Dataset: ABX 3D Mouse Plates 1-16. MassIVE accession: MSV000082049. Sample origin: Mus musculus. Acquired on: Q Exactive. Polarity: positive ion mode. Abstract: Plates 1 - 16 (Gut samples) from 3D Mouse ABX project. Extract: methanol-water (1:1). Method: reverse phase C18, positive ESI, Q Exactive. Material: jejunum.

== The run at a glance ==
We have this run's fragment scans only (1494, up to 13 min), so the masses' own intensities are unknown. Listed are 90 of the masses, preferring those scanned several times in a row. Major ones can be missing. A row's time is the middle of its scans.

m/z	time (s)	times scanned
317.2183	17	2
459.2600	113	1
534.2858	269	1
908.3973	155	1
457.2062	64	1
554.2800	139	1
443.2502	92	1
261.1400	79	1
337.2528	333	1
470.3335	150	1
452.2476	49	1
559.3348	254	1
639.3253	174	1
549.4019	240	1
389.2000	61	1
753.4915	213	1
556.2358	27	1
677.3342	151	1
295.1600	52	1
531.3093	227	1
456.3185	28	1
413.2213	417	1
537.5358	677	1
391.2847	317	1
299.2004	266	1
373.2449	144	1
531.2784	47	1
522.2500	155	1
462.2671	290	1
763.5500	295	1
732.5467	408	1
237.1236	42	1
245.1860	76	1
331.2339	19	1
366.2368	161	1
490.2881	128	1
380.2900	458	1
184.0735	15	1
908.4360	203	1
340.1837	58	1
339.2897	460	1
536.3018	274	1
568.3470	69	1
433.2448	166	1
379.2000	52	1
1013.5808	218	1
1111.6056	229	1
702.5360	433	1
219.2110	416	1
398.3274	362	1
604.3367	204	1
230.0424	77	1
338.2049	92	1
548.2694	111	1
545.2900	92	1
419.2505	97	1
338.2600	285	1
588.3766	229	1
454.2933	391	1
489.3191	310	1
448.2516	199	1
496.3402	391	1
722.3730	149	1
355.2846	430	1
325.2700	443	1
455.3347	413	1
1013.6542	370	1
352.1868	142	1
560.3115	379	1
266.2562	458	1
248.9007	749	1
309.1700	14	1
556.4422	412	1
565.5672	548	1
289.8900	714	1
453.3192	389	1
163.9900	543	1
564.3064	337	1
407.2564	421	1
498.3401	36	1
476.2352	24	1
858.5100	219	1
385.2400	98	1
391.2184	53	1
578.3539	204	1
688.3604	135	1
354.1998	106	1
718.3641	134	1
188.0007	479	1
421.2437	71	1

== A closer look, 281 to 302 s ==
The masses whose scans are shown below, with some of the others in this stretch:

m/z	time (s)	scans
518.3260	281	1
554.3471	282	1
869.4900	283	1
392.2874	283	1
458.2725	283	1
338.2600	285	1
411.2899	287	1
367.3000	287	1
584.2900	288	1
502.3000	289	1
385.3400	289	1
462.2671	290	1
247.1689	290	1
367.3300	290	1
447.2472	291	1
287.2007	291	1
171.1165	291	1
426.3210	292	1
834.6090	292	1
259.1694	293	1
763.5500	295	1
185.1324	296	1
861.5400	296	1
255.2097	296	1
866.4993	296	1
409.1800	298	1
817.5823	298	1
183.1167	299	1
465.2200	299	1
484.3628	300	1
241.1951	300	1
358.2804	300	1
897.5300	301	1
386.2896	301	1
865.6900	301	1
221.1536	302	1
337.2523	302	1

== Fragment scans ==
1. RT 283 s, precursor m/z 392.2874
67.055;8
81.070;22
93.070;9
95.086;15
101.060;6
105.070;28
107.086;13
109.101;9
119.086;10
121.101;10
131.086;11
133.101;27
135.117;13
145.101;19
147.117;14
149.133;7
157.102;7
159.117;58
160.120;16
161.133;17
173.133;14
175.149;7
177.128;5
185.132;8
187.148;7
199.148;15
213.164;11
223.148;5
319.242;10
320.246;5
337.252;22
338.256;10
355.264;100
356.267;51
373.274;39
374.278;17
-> Likely formula C24H38O4 ([M+H]+, ion C24H39O4+). Estimated probability 0.76. Likely class: Steroids and steroid derivatives. What was isolated is the M+1 isotope of that ion.

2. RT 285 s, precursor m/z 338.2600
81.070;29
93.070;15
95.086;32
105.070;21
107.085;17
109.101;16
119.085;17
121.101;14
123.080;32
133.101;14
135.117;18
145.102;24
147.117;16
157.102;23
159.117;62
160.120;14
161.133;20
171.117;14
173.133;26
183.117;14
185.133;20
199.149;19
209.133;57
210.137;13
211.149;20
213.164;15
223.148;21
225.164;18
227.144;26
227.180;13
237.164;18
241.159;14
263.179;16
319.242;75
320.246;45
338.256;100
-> By mass alone: 173.133 C13H17+, 171.117 C13H15+, 161.133 C12H17+, 159.117 C12H15+, 157.102 C12H13+, 147.117 C11H15+, 145.102 C11H13+, 135.117 C10H15+, 133.101 C10H13+, 123.080 C8H11O+, 121.101 C9H13+, 119.085 C9H11+, 109.101 C8H13+, 107.085 C8H11+, 105.070 C8H9+, 95.086 C7H11+, 93.070 C7H9+, 81.070 C6H9+.

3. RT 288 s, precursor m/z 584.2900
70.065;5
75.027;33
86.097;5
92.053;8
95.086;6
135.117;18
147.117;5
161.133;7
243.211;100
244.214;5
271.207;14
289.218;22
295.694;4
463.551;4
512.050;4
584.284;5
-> By mass alone: 161.133 C12H17+, 135.117 C10H15+, 95.086 C7H11+, 86.097 C5H12N+.

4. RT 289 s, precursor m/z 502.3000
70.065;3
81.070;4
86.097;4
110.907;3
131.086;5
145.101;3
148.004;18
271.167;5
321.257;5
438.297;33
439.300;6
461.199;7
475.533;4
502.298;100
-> By mass alone: 145.101 C11H13+, 131.086 C10H11+, 86.097 C5H12N+, 81.070 C6H9+, 70.065 C4H8N+.

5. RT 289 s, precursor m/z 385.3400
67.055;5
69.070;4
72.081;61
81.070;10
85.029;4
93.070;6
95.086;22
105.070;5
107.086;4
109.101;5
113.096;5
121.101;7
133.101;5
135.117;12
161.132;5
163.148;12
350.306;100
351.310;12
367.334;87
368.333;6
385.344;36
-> By mass alone: 163.148 C12H19+, 161.132 C12H17+, 135.117 C10H15+, 133.101 C10H13+, 121.101 C9H13+, 109.101 C8H13+, 95.086 C7H11+, 93.070 C7H9+, 81.070 C6H9+, 72.081 C4H10N+.

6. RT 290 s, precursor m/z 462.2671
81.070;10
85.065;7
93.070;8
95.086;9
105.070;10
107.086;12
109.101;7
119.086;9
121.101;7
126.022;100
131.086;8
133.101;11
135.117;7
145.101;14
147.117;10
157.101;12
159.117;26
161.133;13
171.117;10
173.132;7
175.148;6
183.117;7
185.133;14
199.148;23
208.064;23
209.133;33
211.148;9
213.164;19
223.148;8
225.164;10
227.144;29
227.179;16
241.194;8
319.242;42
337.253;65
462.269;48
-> Tentative composition C26H40NO4S+. Estimated probability 0.64.
Peaks: 462.269: precursor; 337.253: C24H33O+; 319.242: C24H31+; 241.194: C18H25+; 227.179: C17H23+; 227.144: C16H19O+; 225.164: C17H21+; 223.148: C17H19+; 213.164: C16H21+; 211.148: C16H19+; 209.133: C16H17+; 208.064: C7H14NO4S+; 199.148: C15H19+; 185.133: C14H17+; 183.117: C14H15+; 175.148: C13H19+; 173.132: C13H17+; 171.117: C13H15+; 161.133: C12H17+; 159.117: C12H15+; 157.101: C12H13+; 147.117: C11H15+; 145.101: C11H13+; 135.117: C10H15+; 133.101: C10H13+; 131.086: C10H11+; 126.022: C2H8NO3S+; 121.101: C9H13+; 119.086: C9H11+; 109.101: C8H13+; 107.086: C8H11+; 105.070: C8H9+; 95.086: C7H11+; 93.070: C7H9+; 85.065: C5H9O+; 81.070: C6H9+

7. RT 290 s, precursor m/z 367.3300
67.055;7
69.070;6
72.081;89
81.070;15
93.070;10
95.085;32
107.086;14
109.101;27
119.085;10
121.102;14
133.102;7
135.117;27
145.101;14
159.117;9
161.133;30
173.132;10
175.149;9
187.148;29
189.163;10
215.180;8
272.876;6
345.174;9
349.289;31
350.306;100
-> By mass alone: 161.133 C12H17+, 159.117 C12H15+, 145.101 C11H13+, 135.117 C10H15+, 133.102 C10H13+, 121.102 C9H13+, 119.085 C9H11+, 109.101 C8H13+, 107.086 C8H11+, 95.085 C7H11+, 93.070 C7H9+, 81.070 C6H9+, 72.081 C4H10N+, 69.070 C5H9+, 67.055 C5H7+.

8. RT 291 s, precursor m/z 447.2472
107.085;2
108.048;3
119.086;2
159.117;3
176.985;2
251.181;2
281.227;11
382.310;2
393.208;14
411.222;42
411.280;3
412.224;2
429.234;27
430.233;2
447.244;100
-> By mass alone: 159.117 C12H15+, 119.086 C9H11+.

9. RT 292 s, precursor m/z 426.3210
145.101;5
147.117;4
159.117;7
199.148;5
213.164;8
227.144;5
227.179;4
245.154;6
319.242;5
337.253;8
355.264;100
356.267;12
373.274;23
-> Neutral formula C24H40O5 ([M+NH4]+); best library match cholic acid, SMILES CC(CCC(=O)O)C1CCC2C3C(O)CC4CC(O)CCC4(C)C3CC(O)C12C.
Peaks: 373.274: C24H37O3+; 355.264: C24H35O2+; 337.253: C24H33O+; 227.179: C17H23+; 227.144: C16H19O+; 213.164: C16H21+; 199.148: C15H19+; 159.117: C12H15+; 147.117: C11H15+; 145.101: C11H13+

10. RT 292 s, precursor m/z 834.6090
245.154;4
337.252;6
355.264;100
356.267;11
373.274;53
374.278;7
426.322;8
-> Comes out with scan 9, and the two masses fit one molecule, C24H40O5, as [M+NH4]+ there and [2M+NH4]+ here. Without that clue: Tentatively Muricholic acid, CC(CCC(=O)O)C1CCC2C3C(O)C(O)C4CC(O)CCC4(C)C3CCC12C (C24H40O5, [2M+NH4]+). Another ion of the same compound would help confirm this. Estimated probability 0.68.
Peaks: 426.322: C24H44NO5+; 373.274: C24H37O3+; 355.264: C24H35O2+; 337.252: C24H33O+; 245.154: C16H21O2+

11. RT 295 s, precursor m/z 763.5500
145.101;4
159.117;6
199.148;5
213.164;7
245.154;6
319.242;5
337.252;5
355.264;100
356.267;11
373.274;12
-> Tentative composition C48H75O7+. Another ion of the same compound would help confirm this. Estimated probability 0.61.
Peaks: 373.274: C24H37O3+; 355.264: C24H35O2+; 337.252: C24H33O+; 319.242: C24H31+; 245.154: C16H21O2+; 213.164: C16H21+; 199.148: C15H19+; 159.117: C12H15+; 145.101: C11H13+

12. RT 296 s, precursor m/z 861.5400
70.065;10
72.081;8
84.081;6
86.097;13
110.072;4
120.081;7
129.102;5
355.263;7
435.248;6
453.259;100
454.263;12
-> By mass alone: 120.081 C8H10N+, 86.097 C5H12N+, 84.081 C5H10N+, 72.081 C4H10N+, 70.065 C4H8N+.

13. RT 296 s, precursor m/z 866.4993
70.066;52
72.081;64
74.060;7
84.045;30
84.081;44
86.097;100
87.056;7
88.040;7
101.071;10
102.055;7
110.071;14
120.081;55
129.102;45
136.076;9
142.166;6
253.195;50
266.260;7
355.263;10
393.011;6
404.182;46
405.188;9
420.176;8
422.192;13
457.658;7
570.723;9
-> By mass alone: 136.076 C8H10NO+, 120.081 C8H10N+, 110.071 C5H8N3+, 102.055 C4H8NO2+, 101.071 C4H9N2O+, 88.040 C3H6NO2+, 87.056 C3H7N2O+, 86.097 C5H12N+, 84.081 C5H10N+, 84.045 C4H6NO+, 74.060 C3H8NO+, 72.081 C4H10N+, 70.066 C4H8N+. Often a marker: 120.081 (phenylalanine immonium), 86.097 (leucine or isoleucine immonium), 84.081 (lysine or pipecolate immonium); isomers are possible.

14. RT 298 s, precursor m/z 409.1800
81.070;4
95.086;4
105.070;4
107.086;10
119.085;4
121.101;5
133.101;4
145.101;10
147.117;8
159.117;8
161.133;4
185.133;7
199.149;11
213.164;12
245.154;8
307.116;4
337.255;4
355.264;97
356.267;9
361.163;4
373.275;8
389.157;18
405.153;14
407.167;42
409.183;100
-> By mass alone: 159.117 C12H15+, 147.117 C11H15+, 145.101 C11H13+, 107.086 C8H11+.

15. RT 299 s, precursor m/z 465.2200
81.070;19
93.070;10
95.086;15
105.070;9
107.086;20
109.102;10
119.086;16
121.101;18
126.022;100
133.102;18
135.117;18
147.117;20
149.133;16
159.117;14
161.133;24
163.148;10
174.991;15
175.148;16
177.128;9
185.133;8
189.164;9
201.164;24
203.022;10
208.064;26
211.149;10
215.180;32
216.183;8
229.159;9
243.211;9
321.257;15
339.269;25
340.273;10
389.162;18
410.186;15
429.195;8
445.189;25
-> By mass alone: 163.148 C12H19+, 161.133 C12H17+, 159.117 C12H15+, 149.133 C11H17+, 147.117 C11H15+, 135.117 C10H15+, 133.102 C10H13+, 121.101 C9H13+, 119.086 C9H11+, 109.102 C8H13+, 107.086 C8H11+, 105.070 C8H9+, 95.086 C7H11+, 93.070 C7H9+, 81.070 C6H9+.

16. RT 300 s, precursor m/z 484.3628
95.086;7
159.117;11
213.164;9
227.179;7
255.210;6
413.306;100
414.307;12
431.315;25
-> Likely formula C27H46O6 ([M+NH4]+, ion C27H50NO6+). Estimated probability 0.96.
Chance of each structure for C27H46O6 [M+NH4]+: CC(CCC(O)C(C)C(=O)O)C1CCC2C3C(O)CC4CC(O)CCC4(C)C3CC(O)C12C: 0.09; CC(CCCC(CO)C(=O)O)C1CCC2C3C(O)CC4CC(O)CCC4(C)C3CC(O)C12C: 0.08; CC(CCCC(C)C1CCC2C3C(O)CC4CC(O)CC(O)C4(C)C3CC(O)C12C)C(=O)O: 0.03; not listed: 0.80
Peaks: 431.315: C27H43O4+; 413.306: C27H41O3+; 255.210: C19H27+; 227.179: C17H23+; 213.164: C16H21+; 159.117: C12H15+; 95.086: C7H11+

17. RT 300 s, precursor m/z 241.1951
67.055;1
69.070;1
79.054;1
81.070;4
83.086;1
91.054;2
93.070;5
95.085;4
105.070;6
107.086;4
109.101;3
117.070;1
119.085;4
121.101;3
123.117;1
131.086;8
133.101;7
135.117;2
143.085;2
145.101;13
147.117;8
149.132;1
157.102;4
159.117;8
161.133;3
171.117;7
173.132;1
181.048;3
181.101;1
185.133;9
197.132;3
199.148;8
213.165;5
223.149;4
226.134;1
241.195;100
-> Likely formula C18H28O2 ([M+H-2H2O]+, ion C18H25+). Estimated probability 0.81.
Chance of each structure: 19 norandrosterone, CC12CCC3C4CCC(O)CC4CCC3C1CCC2=O as [M+H-2H2O]+: 0.26; CC1=C2CCC3C4=C(CCC3C2CC1)CC(O)CC4 as [M+H-H2O]+: 0.08; CC12CCC3C4=C(CCCC4)CCC3C1CCC2=O as [M+H-H2O]+: 0.03; not listed: 0.63
Peaks: 241.195: precursor; 213.165: C16H21+; 199.148: C15H19+; 197.132: C15H17+; 185.133: C14H17+; 173.132: C13H17+; 171.117: C13H15+; 161.133: C12H17+; 159.117: C12H15+; 157.102: C12H13+; 149.132: C11H17+; 147.117: C11H15+; 145.101: C11H13+; 143.085: C11H11+; 135.117: C10H15+; 133.101: C10H13+; 131.086: C10H11+; 123.117: C9H15+; 121.101: C9H13+; 119.085: C9H11+; 117.070: C9H9+; 109.101: C8H13+; 107.086: C8H11+; 105.070: C8H9+; 95.085: C7H11+; 93.070: C7H9+; 91.054: C7H7+; 83.086: C6H11+; 81.070: C6H9+; 79.054: C6H7+; 69.070: C5H9+; 67.055: C5H7+

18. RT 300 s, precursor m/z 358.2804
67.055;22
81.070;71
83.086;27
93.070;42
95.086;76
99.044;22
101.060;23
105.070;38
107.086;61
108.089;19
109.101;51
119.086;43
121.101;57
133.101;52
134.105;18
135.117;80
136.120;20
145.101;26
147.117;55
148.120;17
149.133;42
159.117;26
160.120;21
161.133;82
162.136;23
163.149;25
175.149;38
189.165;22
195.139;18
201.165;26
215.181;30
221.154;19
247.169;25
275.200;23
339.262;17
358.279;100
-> By mass alone: 149.133 C11H17+, 147.117 C11H15+, 145.101 C11H13+, 135.117 C10H15+, 133.101 C10H13+, 121.101 C9H13+, 119.086 C9H11+, 109.101 C8H13+, 107.086 C8H11+, 105.070 C8H9+, 101.060 C5H9O2+, 99.044 C5H7O2+, 95.086 C7H11+, 93.070 C7H9+, 83.086 C6H11+, 81.070 C6H9+, 67.055 C5H7+.

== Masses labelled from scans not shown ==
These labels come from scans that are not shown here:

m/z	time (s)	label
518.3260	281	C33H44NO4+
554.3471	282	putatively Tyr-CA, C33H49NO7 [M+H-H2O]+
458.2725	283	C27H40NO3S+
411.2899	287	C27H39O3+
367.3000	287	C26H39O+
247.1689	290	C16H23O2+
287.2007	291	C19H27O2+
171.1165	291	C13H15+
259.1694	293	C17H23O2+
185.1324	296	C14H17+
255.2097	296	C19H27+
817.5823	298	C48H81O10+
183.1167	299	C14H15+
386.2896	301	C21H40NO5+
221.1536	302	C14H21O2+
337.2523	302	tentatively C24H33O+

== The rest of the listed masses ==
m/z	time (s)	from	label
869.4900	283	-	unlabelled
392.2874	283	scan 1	perhaps an isotope peak of C24H39O4+
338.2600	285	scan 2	unlabelled
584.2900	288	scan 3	unlabelled
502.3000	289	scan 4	unlabelled
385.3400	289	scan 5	unlabelled
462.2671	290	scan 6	tentatively C26H40NO4S+
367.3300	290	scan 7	unlabelled
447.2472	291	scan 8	unlabelled
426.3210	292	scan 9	putatively cholic acid, C24H40O5 [M+NH4]+
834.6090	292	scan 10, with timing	tentatively Muricholic acid, C24H40O5 [2M+NH4]+, though it may just be [2M+NH4]+ of the molecule that gives 426.3210 (putatively cholic acid)
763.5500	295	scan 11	tentatively C48H75O7+
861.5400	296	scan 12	unlabelled
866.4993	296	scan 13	unlabelled
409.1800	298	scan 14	unlabelled
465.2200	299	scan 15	unlabelled
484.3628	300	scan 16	probably C27H46O6 [M+NH4]+
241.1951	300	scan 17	probably C18H28O2 [M+H-2H2O]+
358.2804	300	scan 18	unlabelled
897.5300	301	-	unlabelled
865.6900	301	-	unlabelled